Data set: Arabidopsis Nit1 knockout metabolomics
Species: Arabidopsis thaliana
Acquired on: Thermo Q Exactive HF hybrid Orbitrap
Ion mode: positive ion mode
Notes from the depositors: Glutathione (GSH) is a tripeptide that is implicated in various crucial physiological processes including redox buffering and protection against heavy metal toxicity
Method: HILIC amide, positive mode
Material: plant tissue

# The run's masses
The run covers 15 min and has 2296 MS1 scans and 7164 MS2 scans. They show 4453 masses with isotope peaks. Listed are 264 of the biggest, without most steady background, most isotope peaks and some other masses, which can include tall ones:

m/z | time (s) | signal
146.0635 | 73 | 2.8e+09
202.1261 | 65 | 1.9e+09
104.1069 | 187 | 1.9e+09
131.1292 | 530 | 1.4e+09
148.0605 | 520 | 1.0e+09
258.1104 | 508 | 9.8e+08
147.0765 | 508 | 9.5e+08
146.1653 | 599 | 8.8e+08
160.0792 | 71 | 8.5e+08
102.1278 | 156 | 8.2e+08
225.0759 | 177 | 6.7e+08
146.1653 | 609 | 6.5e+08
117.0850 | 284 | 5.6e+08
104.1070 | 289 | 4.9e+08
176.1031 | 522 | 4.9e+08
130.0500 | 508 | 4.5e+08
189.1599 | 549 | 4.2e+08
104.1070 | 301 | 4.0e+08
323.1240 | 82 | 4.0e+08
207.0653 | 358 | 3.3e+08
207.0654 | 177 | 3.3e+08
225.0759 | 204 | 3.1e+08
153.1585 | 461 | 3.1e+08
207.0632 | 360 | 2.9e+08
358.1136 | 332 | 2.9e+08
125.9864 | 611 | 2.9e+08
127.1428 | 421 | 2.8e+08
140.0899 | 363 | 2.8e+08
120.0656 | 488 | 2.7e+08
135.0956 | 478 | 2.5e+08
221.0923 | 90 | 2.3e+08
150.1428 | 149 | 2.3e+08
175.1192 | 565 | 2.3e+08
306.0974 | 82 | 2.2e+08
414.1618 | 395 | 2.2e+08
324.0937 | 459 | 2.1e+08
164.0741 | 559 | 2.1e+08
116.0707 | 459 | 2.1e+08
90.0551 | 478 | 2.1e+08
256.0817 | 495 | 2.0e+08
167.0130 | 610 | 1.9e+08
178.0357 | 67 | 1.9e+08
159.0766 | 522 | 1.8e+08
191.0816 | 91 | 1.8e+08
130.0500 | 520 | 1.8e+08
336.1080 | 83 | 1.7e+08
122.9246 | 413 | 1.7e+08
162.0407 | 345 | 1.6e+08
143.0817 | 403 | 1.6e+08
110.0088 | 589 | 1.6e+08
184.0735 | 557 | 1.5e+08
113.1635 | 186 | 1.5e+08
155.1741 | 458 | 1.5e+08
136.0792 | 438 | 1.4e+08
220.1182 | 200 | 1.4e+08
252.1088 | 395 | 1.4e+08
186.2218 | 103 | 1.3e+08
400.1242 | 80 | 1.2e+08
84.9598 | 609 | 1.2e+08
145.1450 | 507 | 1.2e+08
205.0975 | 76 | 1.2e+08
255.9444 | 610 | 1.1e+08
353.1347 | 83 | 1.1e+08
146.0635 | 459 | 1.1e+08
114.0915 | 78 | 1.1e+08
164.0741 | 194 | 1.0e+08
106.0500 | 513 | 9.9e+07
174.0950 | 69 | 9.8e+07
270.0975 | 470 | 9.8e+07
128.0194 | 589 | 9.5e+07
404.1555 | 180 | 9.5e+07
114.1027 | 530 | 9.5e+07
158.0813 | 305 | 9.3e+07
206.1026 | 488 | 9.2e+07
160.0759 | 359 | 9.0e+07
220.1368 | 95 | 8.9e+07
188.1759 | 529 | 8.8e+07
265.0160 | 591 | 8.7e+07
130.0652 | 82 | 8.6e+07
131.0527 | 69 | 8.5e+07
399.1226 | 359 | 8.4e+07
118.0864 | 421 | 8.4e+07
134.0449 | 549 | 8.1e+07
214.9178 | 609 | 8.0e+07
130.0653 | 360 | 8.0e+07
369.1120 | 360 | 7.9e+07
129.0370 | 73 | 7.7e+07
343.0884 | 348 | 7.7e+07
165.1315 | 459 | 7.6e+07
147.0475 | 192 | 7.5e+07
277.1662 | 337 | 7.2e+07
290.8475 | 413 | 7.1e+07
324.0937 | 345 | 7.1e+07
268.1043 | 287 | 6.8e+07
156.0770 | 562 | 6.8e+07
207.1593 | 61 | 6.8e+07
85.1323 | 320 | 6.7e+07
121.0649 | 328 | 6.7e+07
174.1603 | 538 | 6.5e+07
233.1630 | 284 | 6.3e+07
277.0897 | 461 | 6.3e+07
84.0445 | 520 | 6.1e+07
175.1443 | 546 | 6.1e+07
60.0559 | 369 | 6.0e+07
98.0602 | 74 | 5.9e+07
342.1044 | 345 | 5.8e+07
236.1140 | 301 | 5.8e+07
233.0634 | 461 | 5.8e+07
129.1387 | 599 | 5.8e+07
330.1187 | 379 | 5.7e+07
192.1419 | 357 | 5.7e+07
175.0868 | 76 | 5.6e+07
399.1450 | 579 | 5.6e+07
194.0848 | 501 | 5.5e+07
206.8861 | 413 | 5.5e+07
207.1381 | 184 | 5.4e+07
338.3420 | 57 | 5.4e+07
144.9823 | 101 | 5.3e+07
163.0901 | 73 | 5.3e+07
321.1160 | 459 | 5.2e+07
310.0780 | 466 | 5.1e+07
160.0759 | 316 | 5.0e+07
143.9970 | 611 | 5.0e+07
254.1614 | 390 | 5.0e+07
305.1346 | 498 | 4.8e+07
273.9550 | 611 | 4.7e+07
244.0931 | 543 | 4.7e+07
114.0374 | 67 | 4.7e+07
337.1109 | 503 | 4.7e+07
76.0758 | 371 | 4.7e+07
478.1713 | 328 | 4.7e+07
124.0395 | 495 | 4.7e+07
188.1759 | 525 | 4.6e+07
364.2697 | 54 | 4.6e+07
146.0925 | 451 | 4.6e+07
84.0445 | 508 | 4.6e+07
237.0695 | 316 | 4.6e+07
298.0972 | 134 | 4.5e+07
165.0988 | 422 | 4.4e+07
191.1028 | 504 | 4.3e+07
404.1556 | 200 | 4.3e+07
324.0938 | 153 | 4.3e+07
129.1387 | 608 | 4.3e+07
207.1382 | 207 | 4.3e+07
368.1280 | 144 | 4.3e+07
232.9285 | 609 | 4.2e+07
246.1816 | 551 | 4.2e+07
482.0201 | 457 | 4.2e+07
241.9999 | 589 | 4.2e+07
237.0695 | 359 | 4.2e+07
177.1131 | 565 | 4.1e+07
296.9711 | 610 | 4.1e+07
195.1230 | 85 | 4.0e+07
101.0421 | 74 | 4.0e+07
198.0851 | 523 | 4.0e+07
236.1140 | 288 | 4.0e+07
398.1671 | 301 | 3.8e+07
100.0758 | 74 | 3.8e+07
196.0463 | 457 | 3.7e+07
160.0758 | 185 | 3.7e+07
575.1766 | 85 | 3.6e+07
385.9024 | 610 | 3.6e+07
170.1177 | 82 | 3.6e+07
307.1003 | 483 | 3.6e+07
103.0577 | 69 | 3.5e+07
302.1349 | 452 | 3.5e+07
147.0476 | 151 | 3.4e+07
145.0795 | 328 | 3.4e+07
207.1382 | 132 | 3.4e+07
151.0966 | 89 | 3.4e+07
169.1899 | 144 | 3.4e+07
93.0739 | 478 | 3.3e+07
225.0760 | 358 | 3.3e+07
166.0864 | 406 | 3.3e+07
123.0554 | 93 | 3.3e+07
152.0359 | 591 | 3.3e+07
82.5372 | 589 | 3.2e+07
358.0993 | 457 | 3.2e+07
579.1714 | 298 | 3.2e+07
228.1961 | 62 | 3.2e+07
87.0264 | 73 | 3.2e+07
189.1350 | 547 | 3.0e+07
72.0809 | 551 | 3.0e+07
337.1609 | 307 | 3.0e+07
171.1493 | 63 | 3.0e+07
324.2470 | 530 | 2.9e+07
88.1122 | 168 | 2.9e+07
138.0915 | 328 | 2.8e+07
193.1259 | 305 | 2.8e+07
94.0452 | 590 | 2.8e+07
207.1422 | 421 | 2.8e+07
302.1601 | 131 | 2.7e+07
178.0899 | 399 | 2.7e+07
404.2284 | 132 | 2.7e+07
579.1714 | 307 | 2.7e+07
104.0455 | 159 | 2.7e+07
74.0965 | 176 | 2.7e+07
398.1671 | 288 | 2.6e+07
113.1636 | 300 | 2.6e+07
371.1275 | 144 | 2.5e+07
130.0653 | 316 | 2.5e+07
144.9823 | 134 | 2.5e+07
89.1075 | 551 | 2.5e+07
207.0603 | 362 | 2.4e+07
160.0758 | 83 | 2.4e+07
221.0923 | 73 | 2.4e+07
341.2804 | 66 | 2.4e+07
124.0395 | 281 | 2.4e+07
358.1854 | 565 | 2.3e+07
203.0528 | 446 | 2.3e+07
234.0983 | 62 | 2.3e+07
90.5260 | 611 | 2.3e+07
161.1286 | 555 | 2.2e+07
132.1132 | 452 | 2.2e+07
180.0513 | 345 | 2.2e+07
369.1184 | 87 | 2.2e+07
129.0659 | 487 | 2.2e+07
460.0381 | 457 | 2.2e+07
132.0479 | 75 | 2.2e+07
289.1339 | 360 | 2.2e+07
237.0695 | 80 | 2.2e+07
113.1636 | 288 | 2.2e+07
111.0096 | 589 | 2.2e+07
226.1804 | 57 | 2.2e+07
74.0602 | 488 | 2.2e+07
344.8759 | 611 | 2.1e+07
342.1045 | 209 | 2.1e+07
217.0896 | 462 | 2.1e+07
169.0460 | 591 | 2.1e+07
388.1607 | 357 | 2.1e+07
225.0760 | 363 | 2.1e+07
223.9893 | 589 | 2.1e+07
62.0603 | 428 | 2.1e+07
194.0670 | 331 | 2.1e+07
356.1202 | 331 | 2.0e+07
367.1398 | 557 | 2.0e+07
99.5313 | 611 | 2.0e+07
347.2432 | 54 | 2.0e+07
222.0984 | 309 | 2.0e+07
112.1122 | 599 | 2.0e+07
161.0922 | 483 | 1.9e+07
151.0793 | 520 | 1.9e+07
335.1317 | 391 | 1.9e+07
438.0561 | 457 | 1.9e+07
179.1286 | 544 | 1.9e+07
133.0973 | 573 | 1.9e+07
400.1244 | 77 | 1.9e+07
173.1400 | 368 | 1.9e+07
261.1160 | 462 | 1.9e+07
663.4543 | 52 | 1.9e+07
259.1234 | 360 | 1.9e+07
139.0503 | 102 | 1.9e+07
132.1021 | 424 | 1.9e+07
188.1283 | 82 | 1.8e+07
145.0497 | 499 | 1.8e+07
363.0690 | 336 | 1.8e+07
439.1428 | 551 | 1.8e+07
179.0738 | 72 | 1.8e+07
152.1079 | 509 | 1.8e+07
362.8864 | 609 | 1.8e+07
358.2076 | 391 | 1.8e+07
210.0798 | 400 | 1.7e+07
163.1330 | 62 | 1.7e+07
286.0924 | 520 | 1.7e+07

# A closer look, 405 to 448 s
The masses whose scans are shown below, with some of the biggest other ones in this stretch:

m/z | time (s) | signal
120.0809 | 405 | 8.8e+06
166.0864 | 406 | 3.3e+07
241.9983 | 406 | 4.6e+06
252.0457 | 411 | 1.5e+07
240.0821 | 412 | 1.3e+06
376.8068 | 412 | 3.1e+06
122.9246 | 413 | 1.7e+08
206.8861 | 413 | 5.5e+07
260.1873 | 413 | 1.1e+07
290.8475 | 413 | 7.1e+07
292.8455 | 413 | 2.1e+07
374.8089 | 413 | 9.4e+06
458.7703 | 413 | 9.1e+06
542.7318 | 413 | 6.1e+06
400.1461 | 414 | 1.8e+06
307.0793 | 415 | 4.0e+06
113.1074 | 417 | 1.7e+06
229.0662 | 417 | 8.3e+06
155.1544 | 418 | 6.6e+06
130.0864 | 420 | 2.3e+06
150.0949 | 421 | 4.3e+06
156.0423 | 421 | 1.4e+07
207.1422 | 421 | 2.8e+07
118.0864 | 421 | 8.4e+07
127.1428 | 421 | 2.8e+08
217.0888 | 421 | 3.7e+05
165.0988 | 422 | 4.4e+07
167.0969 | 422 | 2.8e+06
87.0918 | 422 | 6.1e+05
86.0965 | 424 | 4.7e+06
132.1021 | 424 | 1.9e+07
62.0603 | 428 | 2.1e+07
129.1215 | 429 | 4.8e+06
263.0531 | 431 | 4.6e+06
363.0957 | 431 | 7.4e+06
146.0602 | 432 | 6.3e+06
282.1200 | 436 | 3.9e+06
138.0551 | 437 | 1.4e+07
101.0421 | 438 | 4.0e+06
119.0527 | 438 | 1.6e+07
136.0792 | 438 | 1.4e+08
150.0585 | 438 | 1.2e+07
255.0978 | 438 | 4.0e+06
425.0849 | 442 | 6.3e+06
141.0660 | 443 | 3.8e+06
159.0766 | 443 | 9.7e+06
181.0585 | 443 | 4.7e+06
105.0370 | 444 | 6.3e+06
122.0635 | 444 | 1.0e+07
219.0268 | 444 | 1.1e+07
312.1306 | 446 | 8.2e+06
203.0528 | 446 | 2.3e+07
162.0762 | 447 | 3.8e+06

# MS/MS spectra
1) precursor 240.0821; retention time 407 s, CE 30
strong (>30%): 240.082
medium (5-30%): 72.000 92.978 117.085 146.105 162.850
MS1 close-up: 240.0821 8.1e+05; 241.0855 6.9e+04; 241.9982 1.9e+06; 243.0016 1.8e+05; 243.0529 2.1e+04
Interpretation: Composition C10H19KNOS+; not identified further. Another ion of the same compound would help confirm this.

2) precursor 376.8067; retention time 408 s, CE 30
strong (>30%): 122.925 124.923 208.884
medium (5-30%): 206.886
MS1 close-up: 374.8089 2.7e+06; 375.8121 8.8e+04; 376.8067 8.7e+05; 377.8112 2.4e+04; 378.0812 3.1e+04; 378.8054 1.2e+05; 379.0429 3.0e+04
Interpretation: Likely inorganic or metal-containing ion. Estimated probability 0.80.

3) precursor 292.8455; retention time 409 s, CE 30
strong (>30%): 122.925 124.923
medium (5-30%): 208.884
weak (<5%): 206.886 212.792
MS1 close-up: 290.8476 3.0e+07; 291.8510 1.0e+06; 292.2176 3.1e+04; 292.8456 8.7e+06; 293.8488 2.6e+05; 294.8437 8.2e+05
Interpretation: Likely inorganic or metal-containing ion. Estimated probability 0.80.

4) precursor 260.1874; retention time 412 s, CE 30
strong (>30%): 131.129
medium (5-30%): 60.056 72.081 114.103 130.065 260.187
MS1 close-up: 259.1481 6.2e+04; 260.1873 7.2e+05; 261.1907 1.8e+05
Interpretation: C14H22N5+; most likely C14H21N5 as [M+H]+. No structure assigned. Estimated probability 0.85.
Structure candidates for C14H21N5 [M+H]+, most likely first:
  N=C(N)NCCCCNCc1c[nH]c2ccccc12 0.46
  N=C(NCCCCN)NCc1c[nH]c2ccccc12 0.08
  N=C(N)N(CCCCN)Cc1c[nH]c2ccccc12 (in silico) 0.03
  none of these 0.43
Peak formulas, by exact mass:
  260.187 precursor
  131.129 C5H15N4+ (loss of C9H7N)
  130.065 C9H8N+ (loss of C5H14N4)
  114.103 C5H12N3+ (loss of C9H10N2)
  72.081 C4H10N+ (loss of C10H12N4)

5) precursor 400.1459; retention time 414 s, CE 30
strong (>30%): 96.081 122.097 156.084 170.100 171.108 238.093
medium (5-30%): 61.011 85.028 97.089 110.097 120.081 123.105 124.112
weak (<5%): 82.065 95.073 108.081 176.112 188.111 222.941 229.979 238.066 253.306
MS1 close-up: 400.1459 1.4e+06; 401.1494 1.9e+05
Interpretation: C15H30NO7S2+; most likely C15H29NO7S2 as [M+H]+. No structure assigned. Estimated probability 0.79.
Structure candidates for C15H29NO7S2 [M+H]+, most likely first:
  C[S+]([O-])CCCCCCCC(=NO)SC1OC(CO)C(O)C(O)C1O (in silico) 0.14
  none of these 0.86
Peak formulas, by exact mass:
  238.093 C9H20NO2S2+ (loss of C6H10O5)
  188.111 C9H18NOS+
  170.100 C9H16NS+
  156.084 C8H14NS+
  124.112 C8H14N+
  122.097 C8H12N+
  120.081 C8H10N+
  110.097 C7H12N+
  96.081 C6H10N+
  85.028 C4H5O2+
  61.011 C2H5S+

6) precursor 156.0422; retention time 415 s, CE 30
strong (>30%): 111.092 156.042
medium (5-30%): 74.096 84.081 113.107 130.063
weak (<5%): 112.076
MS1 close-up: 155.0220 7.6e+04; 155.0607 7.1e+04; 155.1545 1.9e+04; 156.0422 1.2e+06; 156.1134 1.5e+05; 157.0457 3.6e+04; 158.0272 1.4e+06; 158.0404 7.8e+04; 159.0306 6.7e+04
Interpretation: Unassigned.

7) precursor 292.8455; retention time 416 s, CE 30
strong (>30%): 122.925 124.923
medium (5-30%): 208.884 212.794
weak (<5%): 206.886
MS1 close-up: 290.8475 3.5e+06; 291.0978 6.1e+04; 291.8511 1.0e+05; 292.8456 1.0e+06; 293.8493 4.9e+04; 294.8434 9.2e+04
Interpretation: Likely inorganic or metal-containing ion. Estimated probability 0.80.

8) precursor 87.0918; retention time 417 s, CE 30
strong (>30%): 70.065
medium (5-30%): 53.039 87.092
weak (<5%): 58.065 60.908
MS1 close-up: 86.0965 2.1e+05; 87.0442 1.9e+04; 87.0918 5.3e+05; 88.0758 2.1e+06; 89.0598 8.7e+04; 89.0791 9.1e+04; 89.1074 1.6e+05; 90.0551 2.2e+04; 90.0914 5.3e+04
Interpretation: Tentative composition C4H11N2+. This spectrum alone may not be enough to confirm it. Estimated probability 0.77.
Structure candidates for C4H10N2 [M+H]+, most likely first:
  but-3-ene-1,1-diamine, C=CCC(N)N 0.04
  2-methylprop-1-ene-1,1-diamine, CC(C)=C(N)N 0.04
  1-imino-2-methylpropan-2-amine, CC(C)(N)C=N 0.03
  none of these 0.89
Peak formulas, by exact mass:
  87.092 precursor
  70.065 C4H8N+ (loss of NH3)

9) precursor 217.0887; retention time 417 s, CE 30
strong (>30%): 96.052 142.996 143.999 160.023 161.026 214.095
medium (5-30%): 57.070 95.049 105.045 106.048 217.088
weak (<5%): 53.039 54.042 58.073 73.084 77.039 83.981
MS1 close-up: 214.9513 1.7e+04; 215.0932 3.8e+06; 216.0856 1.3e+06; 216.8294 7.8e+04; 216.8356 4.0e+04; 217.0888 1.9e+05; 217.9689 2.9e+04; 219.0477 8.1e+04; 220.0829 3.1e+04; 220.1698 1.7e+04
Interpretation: Reads as magnesium adduct ion (MgC4H16N3O4Na+). Estimated probability 0.55.

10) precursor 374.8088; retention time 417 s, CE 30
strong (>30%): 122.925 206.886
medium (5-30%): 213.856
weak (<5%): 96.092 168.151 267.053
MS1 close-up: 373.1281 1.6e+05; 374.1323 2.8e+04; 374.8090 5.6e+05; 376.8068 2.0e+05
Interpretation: Likely inorganic or metal-containing ion. Estimated probability 0.65.

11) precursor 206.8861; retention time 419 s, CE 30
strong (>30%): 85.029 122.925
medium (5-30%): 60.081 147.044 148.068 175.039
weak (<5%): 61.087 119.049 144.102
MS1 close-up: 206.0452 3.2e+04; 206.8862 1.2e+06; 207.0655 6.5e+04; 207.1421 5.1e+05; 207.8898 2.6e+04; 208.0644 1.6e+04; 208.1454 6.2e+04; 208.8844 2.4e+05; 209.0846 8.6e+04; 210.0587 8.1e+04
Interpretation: Likely inorganic or metal-containing ion. This scan alone may not settle the call. Estimated probability 0.78.

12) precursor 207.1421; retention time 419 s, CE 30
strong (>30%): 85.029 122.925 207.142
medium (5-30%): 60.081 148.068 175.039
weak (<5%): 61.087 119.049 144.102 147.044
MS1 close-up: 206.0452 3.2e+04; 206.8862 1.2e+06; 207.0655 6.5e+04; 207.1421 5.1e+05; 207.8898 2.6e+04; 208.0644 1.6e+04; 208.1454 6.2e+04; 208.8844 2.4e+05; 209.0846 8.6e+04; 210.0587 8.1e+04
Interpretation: Unknown. The spectrum may be mixed.

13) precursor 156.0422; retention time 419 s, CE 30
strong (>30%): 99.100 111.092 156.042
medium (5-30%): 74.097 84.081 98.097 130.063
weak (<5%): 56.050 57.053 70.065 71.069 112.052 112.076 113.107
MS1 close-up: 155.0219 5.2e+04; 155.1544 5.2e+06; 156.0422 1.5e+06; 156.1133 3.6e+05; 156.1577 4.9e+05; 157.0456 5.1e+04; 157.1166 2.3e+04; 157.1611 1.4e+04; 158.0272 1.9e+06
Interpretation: Fragments with one fitting formula: 56.050 C3H6N+.

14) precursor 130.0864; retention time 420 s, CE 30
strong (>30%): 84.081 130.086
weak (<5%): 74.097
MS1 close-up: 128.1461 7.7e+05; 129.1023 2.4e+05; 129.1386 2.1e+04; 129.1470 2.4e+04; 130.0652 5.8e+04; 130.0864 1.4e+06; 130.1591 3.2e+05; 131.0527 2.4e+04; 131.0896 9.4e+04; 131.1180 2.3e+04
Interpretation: C6H12NO2+; most likely C6H11NO2 as [M+H]+. No structure assigned. Estimated probability 0.78.
Peak formulas, by exact mass:
  130.086 precursor
  84.081 C5H10N+ (loss of CH2O2)
  74.097 C4H12N+ (loss of C2O2)

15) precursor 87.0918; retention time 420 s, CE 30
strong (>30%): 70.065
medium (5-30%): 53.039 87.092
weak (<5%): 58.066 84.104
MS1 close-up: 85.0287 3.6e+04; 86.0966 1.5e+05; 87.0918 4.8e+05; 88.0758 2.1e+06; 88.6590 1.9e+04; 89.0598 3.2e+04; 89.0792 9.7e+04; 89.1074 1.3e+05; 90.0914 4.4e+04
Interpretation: Tentative composition C4H11N2+. This spectrum alone may not be enough to confirm it. Estimated probability 0.76.
Structure candidates for C4H10N2 [M+H]+, most likely first:
  2-methylprop-1-ene-1,1-diamine, CC(C)=C(N)N 0.08
  1-imino-2-methylpropan-2-amine, CC(C)(N)C=N 0.03
  but-3-ene-1,1-diamine, C=CCC(N)N 0.03
  2-(methylideneamino)propan-2-amine, C=NC(C)(C)N 0.03
  none of these 0.83
Peak formulas, by exact mass:
  87.092 precursor
  70.065 C4H8N+ (loss of NH3)

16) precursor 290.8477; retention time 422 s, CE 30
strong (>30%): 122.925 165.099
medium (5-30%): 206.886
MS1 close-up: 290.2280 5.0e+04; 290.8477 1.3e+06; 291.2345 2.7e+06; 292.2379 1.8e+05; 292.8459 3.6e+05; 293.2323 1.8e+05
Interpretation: Likely inorganic or metal-containing ion. This scan alone may not settle the call. Estimated probability 0.78. The spectrum may be mixed.

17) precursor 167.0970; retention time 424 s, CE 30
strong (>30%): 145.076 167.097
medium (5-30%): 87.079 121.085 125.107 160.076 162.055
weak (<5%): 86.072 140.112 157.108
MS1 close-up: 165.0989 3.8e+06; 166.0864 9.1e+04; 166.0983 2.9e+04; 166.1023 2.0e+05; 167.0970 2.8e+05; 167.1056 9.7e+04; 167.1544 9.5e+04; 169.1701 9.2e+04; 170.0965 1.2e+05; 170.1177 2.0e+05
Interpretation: Not annotated.

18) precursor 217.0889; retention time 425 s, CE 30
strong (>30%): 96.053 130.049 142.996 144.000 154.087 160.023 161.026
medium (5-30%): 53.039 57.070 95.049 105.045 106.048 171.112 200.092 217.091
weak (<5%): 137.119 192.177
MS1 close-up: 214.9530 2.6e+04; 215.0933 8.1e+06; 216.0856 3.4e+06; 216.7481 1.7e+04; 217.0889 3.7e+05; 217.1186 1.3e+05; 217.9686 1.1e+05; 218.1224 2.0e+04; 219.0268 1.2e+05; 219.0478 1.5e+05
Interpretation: Reads as magnesium adduct ion (MgC4H16N3O4Na+). Estimated probability 0.55.

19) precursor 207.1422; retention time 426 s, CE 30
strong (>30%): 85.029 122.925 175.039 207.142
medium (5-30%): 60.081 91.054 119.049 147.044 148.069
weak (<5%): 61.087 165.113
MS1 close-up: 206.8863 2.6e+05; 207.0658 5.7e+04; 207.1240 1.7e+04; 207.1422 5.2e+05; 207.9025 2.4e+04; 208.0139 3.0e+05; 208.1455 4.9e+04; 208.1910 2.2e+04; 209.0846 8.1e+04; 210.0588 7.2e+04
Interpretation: Losses from the precursor: C3H9N to 148.069.

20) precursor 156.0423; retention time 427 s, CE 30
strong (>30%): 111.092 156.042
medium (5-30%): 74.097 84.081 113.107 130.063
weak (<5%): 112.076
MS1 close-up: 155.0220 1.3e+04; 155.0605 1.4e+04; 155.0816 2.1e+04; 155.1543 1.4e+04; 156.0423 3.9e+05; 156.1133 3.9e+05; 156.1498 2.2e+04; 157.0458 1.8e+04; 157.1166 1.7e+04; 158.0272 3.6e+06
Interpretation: Not annotated. The spectrum may be mixed.

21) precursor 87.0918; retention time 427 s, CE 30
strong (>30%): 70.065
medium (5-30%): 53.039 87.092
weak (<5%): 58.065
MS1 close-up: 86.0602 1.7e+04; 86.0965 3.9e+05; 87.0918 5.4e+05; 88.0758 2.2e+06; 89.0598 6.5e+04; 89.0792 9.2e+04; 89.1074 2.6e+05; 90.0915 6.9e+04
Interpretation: C4H11N2+; most likely C4H10N2 as [M+H]+. No structure assigned. This scan alone may not settle the call. Estimated probability 0.78.
Structure candidates for C4H10N2 [M+H]+, most likely first:
  2-methylcyclopropane-1,1-diamine, CC1CC1(N)N 0.12
  3-iminobutan-2-amine, CC(=N)C(C)N 0.06
  1-imino-2-methylpropan-2-amine, CC(C)(N)C=N 0.05
  none of these 0.77
Peak formulas, by exact mass:
  87.092 precursor
  70.065 C4H8N+ (loss of NH3)

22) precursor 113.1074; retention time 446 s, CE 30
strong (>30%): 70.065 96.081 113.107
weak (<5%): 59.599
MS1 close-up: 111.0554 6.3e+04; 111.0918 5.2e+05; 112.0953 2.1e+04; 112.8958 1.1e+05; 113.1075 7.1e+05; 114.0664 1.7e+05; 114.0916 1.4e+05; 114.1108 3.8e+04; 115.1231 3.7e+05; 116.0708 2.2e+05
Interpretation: Composition C6H13N2+; not identified further. Estimated probability 1.00.
Structure candidates for C6H12N2 [M+H]+, most likely first:
  2,4,5-trimethyl-2,3-dihydro-1H-imidazole, CC1=C(C)NC(C)N1 0.03
  5,6-dimethyl-1,2,3,6-tetrahydropyrazine, CC1=NCCNC1C 0.03
  1,2,3,6,7,8-hexahydro-1,4-diazocine, C1=NCCNCCC1 0.03
  1-[(2R)-pyrrolidin-2-yl]ethanimine, CC(=N)C1CCCN1 0.03
  none of these 0.88
Peak formulas, by exact mass:
  113.107 precursor
  96.081 C6H10N+ (loss of NH3)
  70.065 C4H8N+ (loss of C2H5N)

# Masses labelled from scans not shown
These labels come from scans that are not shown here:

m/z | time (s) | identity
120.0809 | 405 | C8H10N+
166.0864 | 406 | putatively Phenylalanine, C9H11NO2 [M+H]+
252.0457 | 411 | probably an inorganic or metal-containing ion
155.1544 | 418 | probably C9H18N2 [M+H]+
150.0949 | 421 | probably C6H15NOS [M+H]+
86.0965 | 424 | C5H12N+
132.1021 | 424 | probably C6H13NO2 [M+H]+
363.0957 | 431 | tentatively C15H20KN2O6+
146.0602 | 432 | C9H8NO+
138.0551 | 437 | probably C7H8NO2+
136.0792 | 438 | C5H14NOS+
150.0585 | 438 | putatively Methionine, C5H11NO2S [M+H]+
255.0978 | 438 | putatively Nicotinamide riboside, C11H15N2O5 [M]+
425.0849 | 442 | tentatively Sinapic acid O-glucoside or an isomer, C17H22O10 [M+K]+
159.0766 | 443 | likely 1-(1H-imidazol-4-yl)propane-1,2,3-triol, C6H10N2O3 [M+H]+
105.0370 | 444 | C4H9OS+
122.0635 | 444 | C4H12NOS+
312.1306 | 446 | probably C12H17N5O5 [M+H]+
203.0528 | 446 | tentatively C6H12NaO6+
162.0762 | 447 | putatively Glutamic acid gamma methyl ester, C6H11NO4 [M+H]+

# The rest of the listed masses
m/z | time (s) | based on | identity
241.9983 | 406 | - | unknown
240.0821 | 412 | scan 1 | probably C10H19KNOS+
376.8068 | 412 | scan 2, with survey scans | probably an isotope peak of 374.8089
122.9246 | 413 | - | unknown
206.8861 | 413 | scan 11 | probably an inorganic or metal-containing ion
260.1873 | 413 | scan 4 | probably C14H21N5 [M+H]+
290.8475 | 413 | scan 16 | probably an inorganic or metal-containing ion
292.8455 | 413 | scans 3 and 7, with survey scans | probably an isotope peak of 290.8475
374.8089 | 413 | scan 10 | probably an inorganic or metal-containing ion
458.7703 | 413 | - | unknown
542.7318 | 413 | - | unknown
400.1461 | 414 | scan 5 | probably C15H29NO7S2 [M+H]+
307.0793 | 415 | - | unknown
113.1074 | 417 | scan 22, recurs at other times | C6H13N2+ (perhaps background, or a peak's tail)
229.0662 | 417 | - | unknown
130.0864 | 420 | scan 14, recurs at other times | probably C6H11NO2 [M+H]+ (perhaps background, or a peak's tail)
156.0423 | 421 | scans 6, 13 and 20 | unknown
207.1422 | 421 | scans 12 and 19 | unknown
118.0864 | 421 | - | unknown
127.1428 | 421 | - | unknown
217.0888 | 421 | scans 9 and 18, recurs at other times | probably a magnesium adduct ion (perhaps background, or a peak's tail)
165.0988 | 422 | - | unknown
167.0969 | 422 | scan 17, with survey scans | probably an isotope peak of 165.0988
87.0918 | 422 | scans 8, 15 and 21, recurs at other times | probably C4H10N2 [M+H]+ (perhaps background, or a peak's tail)
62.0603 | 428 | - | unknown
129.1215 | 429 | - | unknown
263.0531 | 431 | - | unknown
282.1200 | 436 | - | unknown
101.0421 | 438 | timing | probably [M+H-H2O]+ of the molecule that gives 136.0792 (C5H10OS)
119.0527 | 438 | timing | probably [M+H]+ of the molecule that gives 136.0792 (C5H10OS)
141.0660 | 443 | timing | probably [M+H-H2O]+ of the molecule that gives 159.0766 (likely 1-(1H-imidazol-4-yl)propane-1,2,3-triol)
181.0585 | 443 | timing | probably [M+Na]+ of the molecule that gives 159.0766 (likely 1-(1H-imidazol-4-yl)propane-1,2,3-triol)
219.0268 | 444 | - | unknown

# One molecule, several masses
- At 438 s, 3 masses probably come from one molecule, C5H10OS: 136.0792 [M+NH4]+, 119.0527 [M+H]+ and 101.0421 [M+H-H2O]+.
- At 443 s, 3 masses probably come from one molecule, likely 1-(1H-imidazol-4-yl)propane-1,2,3-triol (C6H10N2O3): 159.0766 [M+H]+, 181.0585 [M+Na]+ and 141.0660 [M+H-H2O]+.